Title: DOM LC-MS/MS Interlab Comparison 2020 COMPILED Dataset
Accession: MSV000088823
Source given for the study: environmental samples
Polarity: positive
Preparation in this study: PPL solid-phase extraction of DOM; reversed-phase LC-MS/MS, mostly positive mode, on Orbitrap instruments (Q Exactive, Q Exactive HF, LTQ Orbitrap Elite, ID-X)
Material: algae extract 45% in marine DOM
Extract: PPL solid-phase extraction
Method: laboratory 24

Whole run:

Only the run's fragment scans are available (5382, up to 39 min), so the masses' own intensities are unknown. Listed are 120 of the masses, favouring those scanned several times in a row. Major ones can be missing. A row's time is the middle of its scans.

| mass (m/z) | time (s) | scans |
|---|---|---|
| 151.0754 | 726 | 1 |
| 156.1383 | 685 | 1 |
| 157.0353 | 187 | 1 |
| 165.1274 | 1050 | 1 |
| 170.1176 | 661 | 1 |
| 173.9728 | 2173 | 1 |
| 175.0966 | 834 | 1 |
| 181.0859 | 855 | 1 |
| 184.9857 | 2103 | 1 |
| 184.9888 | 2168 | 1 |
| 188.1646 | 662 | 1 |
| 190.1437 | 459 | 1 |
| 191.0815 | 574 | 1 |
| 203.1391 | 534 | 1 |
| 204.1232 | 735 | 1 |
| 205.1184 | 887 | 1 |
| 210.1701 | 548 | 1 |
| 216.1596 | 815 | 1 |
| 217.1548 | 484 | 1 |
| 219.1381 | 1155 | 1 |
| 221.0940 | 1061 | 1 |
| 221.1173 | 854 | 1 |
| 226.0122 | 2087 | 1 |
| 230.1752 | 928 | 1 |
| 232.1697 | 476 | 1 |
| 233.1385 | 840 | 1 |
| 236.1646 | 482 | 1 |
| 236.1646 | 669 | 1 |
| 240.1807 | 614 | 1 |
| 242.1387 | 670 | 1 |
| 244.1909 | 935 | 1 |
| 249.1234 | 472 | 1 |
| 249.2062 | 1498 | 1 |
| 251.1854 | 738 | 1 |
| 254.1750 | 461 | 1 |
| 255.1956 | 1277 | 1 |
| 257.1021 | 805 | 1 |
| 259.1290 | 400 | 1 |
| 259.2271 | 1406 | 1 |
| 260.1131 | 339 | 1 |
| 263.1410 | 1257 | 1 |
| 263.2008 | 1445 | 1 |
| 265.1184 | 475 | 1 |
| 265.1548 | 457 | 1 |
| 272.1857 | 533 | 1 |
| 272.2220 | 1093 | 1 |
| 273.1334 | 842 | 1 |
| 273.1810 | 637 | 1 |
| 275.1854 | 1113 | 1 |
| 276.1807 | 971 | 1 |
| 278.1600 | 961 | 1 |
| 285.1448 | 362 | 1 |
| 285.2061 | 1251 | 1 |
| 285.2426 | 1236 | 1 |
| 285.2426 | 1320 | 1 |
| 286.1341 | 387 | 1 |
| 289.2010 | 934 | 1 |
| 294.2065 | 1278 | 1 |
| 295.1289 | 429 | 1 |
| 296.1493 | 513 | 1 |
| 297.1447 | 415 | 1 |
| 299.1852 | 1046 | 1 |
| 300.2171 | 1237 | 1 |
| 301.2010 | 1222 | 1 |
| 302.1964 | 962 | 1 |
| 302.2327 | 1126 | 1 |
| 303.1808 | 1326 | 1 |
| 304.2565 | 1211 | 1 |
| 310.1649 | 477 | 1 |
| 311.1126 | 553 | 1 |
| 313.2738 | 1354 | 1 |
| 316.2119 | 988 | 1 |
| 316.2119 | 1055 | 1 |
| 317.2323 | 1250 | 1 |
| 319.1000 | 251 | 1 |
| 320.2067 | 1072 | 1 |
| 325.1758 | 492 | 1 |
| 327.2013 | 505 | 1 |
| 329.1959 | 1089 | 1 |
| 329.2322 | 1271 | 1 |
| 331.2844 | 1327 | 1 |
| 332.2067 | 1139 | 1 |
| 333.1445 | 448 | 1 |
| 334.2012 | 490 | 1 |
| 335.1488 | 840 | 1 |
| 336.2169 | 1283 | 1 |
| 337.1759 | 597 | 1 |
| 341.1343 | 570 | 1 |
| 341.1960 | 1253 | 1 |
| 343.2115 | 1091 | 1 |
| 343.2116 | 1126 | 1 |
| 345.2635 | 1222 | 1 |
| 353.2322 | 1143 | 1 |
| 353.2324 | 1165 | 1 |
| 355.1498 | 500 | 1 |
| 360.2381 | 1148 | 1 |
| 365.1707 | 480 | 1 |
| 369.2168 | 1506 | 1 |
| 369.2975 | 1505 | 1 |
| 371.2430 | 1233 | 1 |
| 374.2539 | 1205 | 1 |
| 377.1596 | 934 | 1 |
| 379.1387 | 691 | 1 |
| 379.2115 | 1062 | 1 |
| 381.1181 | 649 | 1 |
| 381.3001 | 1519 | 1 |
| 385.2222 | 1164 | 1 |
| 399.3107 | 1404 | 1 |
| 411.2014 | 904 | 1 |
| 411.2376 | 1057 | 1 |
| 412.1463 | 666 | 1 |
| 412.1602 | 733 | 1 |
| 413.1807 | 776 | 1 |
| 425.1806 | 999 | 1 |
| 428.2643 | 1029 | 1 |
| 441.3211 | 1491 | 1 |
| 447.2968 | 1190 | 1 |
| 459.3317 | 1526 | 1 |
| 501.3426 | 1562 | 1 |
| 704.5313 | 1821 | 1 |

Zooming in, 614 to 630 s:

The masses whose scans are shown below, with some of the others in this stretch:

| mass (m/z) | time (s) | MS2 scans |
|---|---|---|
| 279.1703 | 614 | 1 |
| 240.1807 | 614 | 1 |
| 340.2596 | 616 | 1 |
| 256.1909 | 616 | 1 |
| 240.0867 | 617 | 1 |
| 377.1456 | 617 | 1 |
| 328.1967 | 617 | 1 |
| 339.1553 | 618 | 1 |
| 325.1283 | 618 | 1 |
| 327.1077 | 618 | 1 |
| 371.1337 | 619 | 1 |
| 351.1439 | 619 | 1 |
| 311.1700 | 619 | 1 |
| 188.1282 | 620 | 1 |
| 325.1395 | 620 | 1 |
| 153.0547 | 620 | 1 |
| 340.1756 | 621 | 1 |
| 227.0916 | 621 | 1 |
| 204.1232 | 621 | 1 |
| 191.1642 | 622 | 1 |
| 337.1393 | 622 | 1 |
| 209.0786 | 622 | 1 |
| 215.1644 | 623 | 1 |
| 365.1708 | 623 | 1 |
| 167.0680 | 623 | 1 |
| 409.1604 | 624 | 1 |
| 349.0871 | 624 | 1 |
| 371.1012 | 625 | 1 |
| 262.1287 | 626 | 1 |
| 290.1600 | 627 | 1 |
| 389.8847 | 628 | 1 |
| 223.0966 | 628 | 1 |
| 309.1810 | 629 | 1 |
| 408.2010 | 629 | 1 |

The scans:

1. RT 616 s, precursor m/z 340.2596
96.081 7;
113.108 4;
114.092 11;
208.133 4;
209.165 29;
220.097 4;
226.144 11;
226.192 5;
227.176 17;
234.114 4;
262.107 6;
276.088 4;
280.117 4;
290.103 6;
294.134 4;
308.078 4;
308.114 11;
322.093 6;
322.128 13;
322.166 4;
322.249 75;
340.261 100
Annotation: [M+H]+ of C18H33N3O3; best candidate, uncertain: O=C1CCCCCNC(=O)CCCCCNC(=O)CCCCCN1. Estimated probability 0.63. Class: Lactams.
Chance of each structure: O=C1CCCCCNC(=O)CCCCCNC(=O)CCCCCN1 as [M+H]+, p=63%; 6-[6-(6-aminohexanoylamino)hexanoylamino]hexanoic acid, NCCCCCC(=O)NCCCCCC(=O)NCCCCCC(=O)O as [M+H-H2O]+, p=3%; something else, p=34%
Assigned peaks: 96.081 C6H10N+; 113.108 C6H13N2+; 114.092 C6H12NO+; 208.133 C12H18NO2+; 209.165 C12H21N2O+; 226.144 C12H20NO3+; 226.192 C12H24N3O+; 227.176 C12H23N2O2+; 322.249 C18H32N3O2+ loss of H2O; 340.261 C18H34N3O3+ (precursor)

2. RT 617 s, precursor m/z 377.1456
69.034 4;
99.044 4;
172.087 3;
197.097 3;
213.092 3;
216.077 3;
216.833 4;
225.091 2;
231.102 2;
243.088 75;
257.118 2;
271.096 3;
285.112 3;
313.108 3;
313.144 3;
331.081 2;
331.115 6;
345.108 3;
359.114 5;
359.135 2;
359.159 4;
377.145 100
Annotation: Likely Riboflavin, Cc1cc2nc3c(=O)[nH]c(=O)nc-3n(CC(O)C(O)C(O)CO)c2cc1C (C17H20N4O6, [M+H]+). Estimated probability 0.75. Class: Pteridines and derivatives.
Chance of each structure for C17H20N4O6 [M+H]+: Riboflavin, Cc1cc2nc3c(=O)[nH]c(=O)nc-3n(CC(O)C(O)C(O)CO)c2cc1C, p=75%; Cc1cc2nc3[nH]c(=O)n(CC(O)C(O)C(O)CO)c(=O)c3nc2cc1C, p=7%; Cc1cccc2c1nc1c(=O)n(C)c(=O)nc-1n2CC(O)C(O)C(O)CO, p=6%; Cc1cc2nc(-c3nnco3)c(=O)n(CC(O)C(O)C(O)CO)c2cc1C, p=5%; something else, p=7%
Assigned peaks: 69.034 C4H5O+; 99.044 C5H7O2+; 172.087 C10H10N3+; 197.097 C14H13O+; 243.088 C12H11N4O2+ (*n1c2nc(=O)[nH]c(=O)c-2nc2cc(C)c(C)cc21); 377.145 C17H21N4O6+ (precursor)

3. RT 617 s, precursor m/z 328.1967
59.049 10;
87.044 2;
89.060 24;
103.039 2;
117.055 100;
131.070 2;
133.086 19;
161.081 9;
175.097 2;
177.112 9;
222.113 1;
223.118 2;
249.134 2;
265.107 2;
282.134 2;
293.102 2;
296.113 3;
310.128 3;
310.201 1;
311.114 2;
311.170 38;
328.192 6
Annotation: Likely COC(=O)COCCOCCOCCOCCOCCO (C13H26O8, [M+NH4]+). Estimated probability 0.72. Class: Carboxylic acids and derivatives.
Chance of each structure for C13H26O8 [M+NH4]+: COC(=O)COCCOCCOCCOCCOCCO, p=72%; something else, p=28%
Assigned peaks: 59.049 C3H7O+; 89.060 C4H9O2+ (*CCOCCO); 117.055 C5H9O3+; 133.086 C6H13O3+ (*CCOCCOCCO); 161.081 C7H13O4+; 177.112 C8H17O4+ (*CCOCCOCCOCCO); 311.170 C13H27O8+ loss of NH3

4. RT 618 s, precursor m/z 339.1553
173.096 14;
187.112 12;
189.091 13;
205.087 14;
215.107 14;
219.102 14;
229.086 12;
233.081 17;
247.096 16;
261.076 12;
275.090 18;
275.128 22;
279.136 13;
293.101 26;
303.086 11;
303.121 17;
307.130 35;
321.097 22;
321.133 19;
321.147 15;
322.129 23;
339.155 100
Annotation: Ion C16H23N2O6+, likely [M+H]+ of C16H22N2O6; structure open. Estimated probability 0.71.
Assigned peaks: 173.096 C12H13O+; 187.112 C13H15O+; 189.091 C12H13O2+; 205.087 C12H13O3+; 215.107 C14H15O2+; 219.102 C13H15O3+; 229.086 C14H13O3+; 233.081 C13H13O4+; 247.096 C14H15O4+ loss of C2H8N2O2; 261.076 C14H13O5+; 307.130 C15H19N2O5+ loss of CH4O; 322.129 C16H20NO6+ loss of NH3; 339.155 C16H23N2O6+ (precursor)

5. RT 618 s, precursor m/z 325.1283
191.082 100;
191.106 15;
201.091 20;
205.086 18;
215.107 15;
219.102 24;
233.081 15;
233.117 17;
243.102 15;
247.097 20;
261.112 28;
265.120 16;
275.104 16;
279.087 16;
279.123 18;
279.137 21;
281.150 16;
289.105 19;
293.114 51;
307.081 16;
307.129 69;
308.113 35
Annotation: Ion formula C16H21O7+; adduct and structure open. This scan alone may not settle the call.

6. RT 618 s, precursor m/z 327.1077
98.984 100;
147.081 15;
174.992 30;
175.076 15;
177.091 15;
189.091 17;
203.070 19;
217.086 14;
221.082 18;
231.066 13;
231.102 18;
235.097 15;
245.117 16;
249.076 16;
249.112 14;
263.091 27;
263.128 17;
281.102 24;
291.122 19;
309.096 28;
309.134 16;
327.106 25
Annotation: Ion C15H19O8+, likely [M+H]+ of C15H18O8; structure open. Estimated probability 0.79.
Assigned peaks: 147.081 C10H11O+; 175.076 C11H11O2+; 177.091 C11H13O2+; 189.091 C12H13O2+; 203.070 C12H11O3+; 217.086 C13H13O3+; 221.082 C12H13O4+; 231.066 C13H11O4+; 231.102 C14H15O3+ loss of CH4O5; 235.097 C13H15O4+ loss of C2H4O4; 249.076 C13H13O5+ loss of C2H6O3; 249.112 C14H17O4+ loss of CH2O4; 263.091 C14H15O5+ loss of CH2O2 + H2O; 281.102 C14H17O6+ loss of CH2O2; 327.106 C15H19O8+ (precursor)

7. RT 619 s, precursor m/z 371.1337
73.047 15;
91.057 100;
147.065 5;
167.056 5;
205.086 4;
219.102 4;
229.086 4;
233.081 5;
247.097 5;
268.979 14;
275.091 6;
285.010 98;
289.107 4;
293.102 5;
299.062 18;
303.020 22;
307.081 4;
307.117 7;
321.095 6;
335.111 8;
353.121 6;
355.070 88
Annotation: Reads as siloxane background ion. Estimated probability 0.95.

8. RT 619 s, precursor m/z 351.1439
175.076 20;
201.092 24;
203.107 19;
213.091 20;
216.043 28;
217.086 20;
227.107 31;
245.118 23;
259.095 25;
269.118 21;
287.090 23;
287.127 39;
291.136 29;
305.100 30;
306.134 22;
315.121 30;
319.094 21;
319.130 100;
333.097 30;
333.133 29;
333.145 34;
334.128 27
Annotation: Ion C18H23O7+, likely [M+H]+ of C18H22O7; structure open. Estimated probability 0.92.
Assigned peaks: 175.076 C11H11O2+; 201.092 C13H13O2+; 203.107 C13H15O2+; 213.091 C14H13O2+; 216.043 C12H8O4+•; 217.086 C13H13O3+; 227.107 C15H15O2+; 245.118 C15H17O3+; 269.118 C17H17O3+; 287.127 C17H19O4+ loss of CH2O2 + H2O; 333.133 C18H21O6+ loss of H2O

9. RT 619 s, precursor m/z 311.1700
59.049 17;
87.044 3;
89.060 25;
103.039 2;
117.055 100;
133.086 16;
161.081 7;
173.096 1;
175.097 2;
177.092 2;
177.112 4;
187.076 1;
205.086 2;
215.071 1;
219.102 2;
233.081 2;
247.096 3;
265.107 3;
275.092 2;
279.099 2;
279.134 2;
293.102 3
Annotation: Appears at about the same time as scan 3, and together they fit one molecule, C13H26O8, as [M+NH4]+ there and [M+H]+ here. [M+H]+ of C13H26O8; best candidate, uncertain: COC(=O)COCCOCCOCCOCCOCCO. Estimated probability 0.61. Class: Carboxylic acids and derivatives.
Chance of each structure for C13H26O8 [M+H]+: COC(=O)COCCOCCOCCOCCOCCO, p=61%; something else, p=39%
Assigned peaks: 59.049 C3H7O+; 89.060 C4H9O2+; 117.055 C5H9O3+; 133.086 C6H13O3+; 161.081 C7H13O4+; 177.112 C8H17O4+

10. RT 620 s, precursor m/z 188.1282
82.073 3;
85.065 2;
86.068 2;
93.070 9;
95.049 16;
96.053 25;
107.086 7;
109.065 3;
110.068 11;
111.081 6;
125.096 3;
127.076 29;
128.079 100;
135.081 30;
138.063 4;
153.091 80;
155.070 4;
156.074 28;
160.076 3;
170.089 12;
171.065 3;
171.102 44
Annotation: Ion C9H18NO3+, likely [M+NH4]+ of C9H14O3; structure open. Estimated probability 0.99.
Assigned peaks: 93.070 C7H9+; 95.049 C6H7O+; 107.086 C8H11+; 111.081 C7H11O+ loss of C2H7NO2; 127.076 C7H11O2+ loss of C2H7NO; 135.081 C9H11O+ loss of 2 H2O + NH3; 153.091 C9H13O2+ loss of H2O + NH3; 171.102 C9H15O3+ loss of NH3

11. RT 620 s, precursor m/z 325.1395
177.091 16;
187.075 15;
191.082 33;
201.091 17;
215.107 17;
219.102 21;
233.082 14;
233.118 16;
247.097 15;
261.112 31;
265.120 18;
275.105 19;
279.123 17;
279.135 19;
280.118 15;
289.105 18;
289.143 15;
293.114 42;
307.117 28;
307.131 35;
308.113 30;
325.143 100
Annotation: Precursor loses NH3 to 308.113, CH4O to 293.114, CH3NO to 280.118, CH2O2 to 279.135.

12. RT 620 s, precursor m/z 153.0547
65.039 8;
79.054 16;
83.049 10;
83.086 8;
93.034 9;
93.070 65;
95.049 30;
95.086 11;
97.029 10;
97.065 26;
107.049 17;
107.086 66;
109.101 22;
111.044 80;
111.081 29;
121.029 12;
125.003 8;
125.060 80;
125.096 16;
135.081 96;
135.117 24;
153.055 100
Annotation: Ion formula C8H9O3+; adduct and structure open. Estimated probability 1.00.
Assigned peaks: 65.039 C5H5+ loss of C3H4O3; 79.054 C6H7+ loss of C2H2O3; 83.049 C5H7O+ loss of C3H2O2; 93.034 C6H5O+ loss of C2H4O2; 95.049 C6H7O+ loss of C2H2O2; 97.029 C5H5O2+ loss of C3H4O; 97.065 C6H9O+ loss of C2O2; 107.049 C7H7O+ loss of CH2O2; 111.044 C6H7O2+ loss of C2H2O; 121.029 C7H5O2+ loss of CH4O; 125.060 C7H9O2+ loss of CO; 153.055 C8H9O3+ (precursor)

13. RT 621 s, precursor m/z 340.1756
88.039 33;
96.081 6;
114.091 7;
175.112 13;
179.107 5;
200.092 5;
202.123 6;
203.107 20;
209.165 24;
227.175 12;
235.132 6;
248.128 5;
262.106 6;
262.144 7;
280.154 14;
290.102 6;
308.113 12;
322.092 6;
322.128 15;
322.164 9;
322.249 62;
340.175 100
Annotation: Ion formula C17H26NO6+; adduct and structure open.

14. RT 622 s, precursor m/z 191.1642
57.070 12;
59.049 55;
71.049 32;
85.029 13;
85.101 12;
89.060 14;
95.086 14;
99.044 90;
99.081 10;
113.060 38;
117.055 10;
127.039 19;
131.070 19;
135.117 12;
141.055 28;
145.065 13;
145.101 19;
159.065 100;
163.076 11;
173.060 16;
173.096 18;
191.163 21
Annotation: Ion formula probably C10H23O3+.

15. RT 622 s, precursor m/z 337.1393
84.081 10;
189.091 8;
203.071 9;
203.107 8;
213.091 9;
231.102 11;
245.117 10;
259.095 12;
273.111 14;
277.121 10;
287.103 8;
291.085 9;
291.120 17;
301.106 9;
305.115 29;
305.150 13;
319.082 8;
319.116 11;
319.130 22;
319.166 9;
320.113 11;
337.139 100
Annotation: Ion C16H21N2O6+, likely [M+H]+ of C16H20N2O6; structure open. This scan alone may not settle the call. Estimated probability 0.73.
Assigned peaks: 84.081 C5H10N+; 189.091 C12H13O2+; 203.071 C12H11O3+; 203.107 C13H15O2+; 213.091 C14H13O2+; 231.102 C14H15O3+; 245.117 C15H17O3+ loss of CH4N2O3; 287.103 C15H15N2O4+; 319.130 C16H19N2O5+ loss of H2O; 320.113 C16H18NO6+ loss of NH3; 337.139 C16H21N2O6+ (precursor)

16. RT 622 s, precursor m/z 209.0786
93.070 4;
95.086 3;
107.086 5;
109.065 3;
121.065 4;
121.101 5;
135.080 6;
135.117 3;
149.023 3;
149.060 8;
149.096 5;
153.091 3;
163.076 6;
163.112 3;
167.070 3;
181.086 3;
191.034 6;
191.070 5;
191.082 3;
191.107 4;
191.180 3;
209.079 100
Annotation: Ion formula probably C9H14NaO4+.

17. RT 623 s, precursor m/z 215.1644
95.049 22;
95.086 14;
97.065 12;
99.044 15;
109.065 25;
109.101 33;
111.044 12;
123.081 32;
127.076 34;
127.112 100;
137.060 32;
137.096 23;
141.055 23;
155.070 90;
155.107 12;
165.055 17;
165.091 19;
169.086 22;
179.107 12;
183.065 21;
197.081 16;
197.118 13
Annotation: Ion C12H23O3+, likely [M+H]+ of C12H22O3; structure open. Estimated probability 0.75.
Assigned peaks: 95.049 C6H7O+; 95.086 C7H11+; 97.065 C6H9O+; 99.044 C5H7O2+; 109.065 C7H9O+; 109.101 C8H13+; 111.044 C6H7O2+; 127.076 C7H11O2+ loss of C5H12O; 127.112 C8H15O+ loss of C4H8O2; 137.096 C9H13O+; 155.107 C9H15O2+ loss of C3H8O

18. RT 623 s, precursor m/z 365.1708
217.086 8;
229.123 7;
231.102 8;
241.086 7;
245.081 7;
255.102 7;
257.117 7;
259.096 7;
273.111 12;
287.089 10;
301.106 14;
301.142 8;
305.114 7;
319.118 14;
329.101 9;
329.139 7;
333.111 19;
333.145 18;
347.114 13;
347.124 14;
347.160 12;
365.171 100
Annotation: Ion formula probably C18H25N2O6+. Another ion of the same compound would help confirm this. Estimated probability 0.62.
Assigned peaks: 217.086 C13H13O3+; 229.123 C15H17O2+; 231.102 C14H15O3+; 241.086 C15H13O3+; 245.081 C14H13O4+; 255.102 C16H15O3+; 257.117 C16H17O3+; 259.096 C15H15O4+; 305.114 C15H17N2O5+ loss of C3H8O; 319.118 C17H19O6+ loss of CH6N2; 333.145 C17H21N2O5+ loss of CH4O; 347.160 C18H23N2O5+ loss of H2O; 365.171 C18H25N2O6+ (precursor)

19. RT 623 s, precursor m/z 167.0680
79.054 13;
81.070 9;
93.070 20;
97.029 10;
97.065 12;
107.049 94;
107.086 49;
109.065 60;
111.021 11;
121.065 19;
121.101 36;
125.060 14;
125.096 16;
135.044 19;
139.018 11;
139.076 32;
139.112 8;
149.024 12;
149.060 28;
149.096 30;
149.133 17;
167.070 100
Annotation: Small ions: 125.060 C7H9O2+, 97.065 C6H9O+, 97.029 C5H5O2+, 81.070 C6H9+.

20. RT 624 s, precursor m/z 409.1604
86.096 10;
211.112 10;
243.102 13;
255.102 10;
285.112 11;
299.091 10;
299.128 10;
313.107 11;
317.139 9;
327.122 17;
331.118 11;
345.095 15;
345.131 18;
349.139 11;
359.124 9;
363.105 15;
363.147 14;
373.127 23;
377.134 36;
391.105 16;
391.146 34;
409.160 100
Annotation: Precursor loses CH4O to 377.134, C2H4O2 to 349.139. Small ions: 86.096 C5H12N+. Commonly read as 86.096 (leucine or isoleucine immonium), though other structures fit.

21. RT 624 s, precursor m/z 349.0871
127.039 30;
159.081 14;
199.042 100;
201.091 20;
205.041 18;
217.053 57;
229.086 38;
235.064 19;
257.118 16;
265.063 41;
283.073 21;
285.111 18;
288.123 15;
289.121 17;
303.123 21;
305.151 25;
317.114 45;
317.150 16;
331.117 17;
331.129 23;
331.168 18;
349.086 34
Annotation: Probably not a sample metabolite as such: calcium adduct ion, CaC12H23NO6S+. Estimated probability 0.56.

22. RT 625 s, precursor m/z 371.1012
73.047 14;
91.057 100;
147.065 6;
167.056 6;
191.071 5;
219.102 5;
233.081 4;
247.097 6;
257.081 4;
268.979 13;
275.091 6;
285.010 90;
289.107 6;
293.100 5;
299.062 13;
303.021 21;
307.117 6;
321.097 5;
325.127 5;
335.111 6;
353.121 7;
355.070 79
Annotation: Reads as siloxane background ion. Estimated probability 0.55.

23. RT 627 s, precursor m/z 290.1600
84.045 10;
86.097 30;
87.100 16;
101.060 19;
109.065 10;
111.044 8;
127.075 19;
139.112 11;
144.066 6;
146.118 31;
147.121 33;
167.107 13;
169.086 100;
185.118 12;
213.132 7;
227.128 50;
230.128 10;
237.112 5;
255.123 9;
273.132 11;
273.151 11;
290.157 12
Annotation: Ion formula probably C13H24NO6+. Estimated probability 0.82.
Assigned peaks: 101.060 C5H9O2+; 109.065 C7H9O+; 111.044 C6H7O2+; 127.075 C7H11O2+; 139.112 C9H15O+; 167.107 C10H15O2+; 169.086 C9H13O3+; 185.118 C10H17O3+; 227.128 C12H19O4+ loss of CH5NO2; 237.112 C13H17O4+ loss of 2 H2O + NH3; 255.123 C13H19O5+ loss of H2O + NH3; 290.157 C13H24NO6+ (precursor)

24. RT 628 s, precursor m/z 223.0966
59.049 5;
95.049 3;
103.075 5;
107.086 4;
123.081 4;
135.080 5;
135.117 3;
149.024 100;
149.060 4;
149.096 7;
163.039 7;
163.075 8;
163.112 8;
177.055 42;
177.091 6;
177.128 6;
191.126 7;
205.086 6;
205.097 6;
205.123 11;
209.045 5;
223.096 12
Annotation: [M+H]+ of C12H14O4; a weak lead is Diethyl phthalate, CCOC(=O)c1ccccc1C(=O)OCC or something close to it. Estimated probability 0.59.
Chance of each structure for C12H14O4 [M+H]+: Diethyl phthalate, CCOC(=O)c1ccccc1C(=O)OCC, p=23%; something else, p=77%
Assigned peaks: 59.049 C3H7O+; 103.075 C5H11O2+; 135.080 C9H11O+ loss of C3H4O3; 149.024 C8H5O3+ loss of C4H10O; 149.096 C10H13O+ loss of C2H2O3; 163.039 C9H7O3+ loss of C3H8O; 163.075 C10H11O2+ loss of C2H4O2; 177.055 C10H9O3+ loss of C2H6O; 177.091 C11H13O2+ loss of CH2O2; 205.086 C12H13O3+ loss of H2O; 223.096 C12H15O4+ (precursor)

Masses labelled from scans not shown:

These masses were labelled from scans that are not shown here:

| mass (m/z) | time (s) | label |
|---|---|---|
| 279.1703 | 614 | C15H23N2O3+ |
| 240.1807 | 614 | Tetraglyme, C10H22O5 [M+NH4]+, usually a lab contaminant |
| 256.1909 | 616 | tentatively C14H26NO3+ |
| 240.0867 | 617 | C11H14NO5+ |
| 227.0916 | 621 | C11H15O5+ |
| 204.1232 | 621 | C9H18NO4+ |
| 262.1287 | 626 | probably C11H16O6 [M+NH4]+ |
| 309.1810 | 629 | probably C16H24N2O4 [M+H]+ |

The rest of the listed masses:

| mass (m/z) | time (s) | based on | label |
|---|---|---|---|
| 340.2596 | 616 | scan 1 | tentatively O=C1CCCCCNC(=O)CCCCCNC(=O)CCCCCN1, C18H33N3O3 [M+H]+, usually a lab contaminant |
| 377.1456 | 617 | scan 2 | likely Riboflavin, C17H20N4O6 [M+H]+ |
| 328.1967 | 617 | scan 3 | likely COC(=O)COCCOCCOCCOCCOCCO, C13H26O8 [M+NH4]+, usually a lab contaminant |
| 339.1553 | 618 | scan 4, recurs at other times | probably C16H22N2O6 [M+H]+ (perhaps background, or a peak's tail) |
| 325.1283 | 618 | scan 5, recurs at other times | probably C16H21O7+ (perhaps background, or a peak's tail) |
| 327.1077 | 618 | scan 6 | probably C15H18O8 [M+H]+ |
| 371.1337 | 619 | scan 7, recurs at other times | probably a siloxane background ion (perhaps background, or a peak's tail) |
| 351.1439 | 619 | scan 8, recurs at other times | probably C18H22O7 [M+H]+ (perhaps background, or a peak's tail) |
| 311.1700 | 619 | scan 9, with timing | probably [M+H]+ of the molecule that gives 328.1967 (likely COC(=O)COCCOCCOCCOCCOCCO), usually a lab contaminant |
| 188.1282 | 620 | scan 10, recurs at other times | probably C9H14O3 [M+NH4]+ (perhaps background, or a peak's tail) |
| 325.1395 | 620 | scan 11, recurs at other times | unknown (perhaps background, or a peak's tail) |
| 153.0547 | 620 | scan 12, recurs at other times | C8H9O3+ (perhaps background, or a peak's tail) |
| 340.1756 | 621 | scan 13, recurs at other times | probably C17H26NO6+ (perhaps background, or a peak's tail) |
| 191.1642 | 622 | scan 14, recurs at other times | tentatively C10H23O3+ (perhaps background, or a peak's tail) |
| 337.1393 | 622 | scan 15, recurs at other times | probably C16H20N2O6 [M+H]+ (perhaps background, or a peak's tail) |
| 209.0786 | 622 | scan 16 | tentatively C9H14NaO4+ |
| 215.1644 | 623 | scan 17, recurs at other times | probably C12H22O3 [M+H]+ (perhaps background, or a peak's tail) |
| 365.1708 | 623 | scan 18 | tentatively C18H25N2O6+ |
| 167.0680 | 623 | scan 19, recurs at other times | unknown (perhaps background, or a peak's tail) |
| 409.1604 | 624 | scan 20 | unknown |
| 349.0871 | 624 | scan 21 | probably a calcium adduct ion |
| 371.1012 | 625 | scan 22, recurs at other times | probably a siloxane background ion (perhaps background, or a peak's tail) |
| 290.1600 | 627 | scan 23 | tentatively C13H24NO6+ |
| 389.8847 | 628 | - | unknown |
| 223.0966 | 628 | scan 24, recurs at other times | tentatively Diethyl phthalate or an isomer, C12H14O4 [M+H]+, usually a lab contaminant (perhaps background, or a peak's tail) |
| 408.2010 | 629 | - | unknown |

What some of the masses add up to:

- At 617 s, 2 masses probably come from one molecule, likely COC(=O)COCCOCCOCCOCCOCCO (C13H26O8), usually a lab contaminant: 328.1967 [M+NH4]+ and 311.1700 [M+H]+.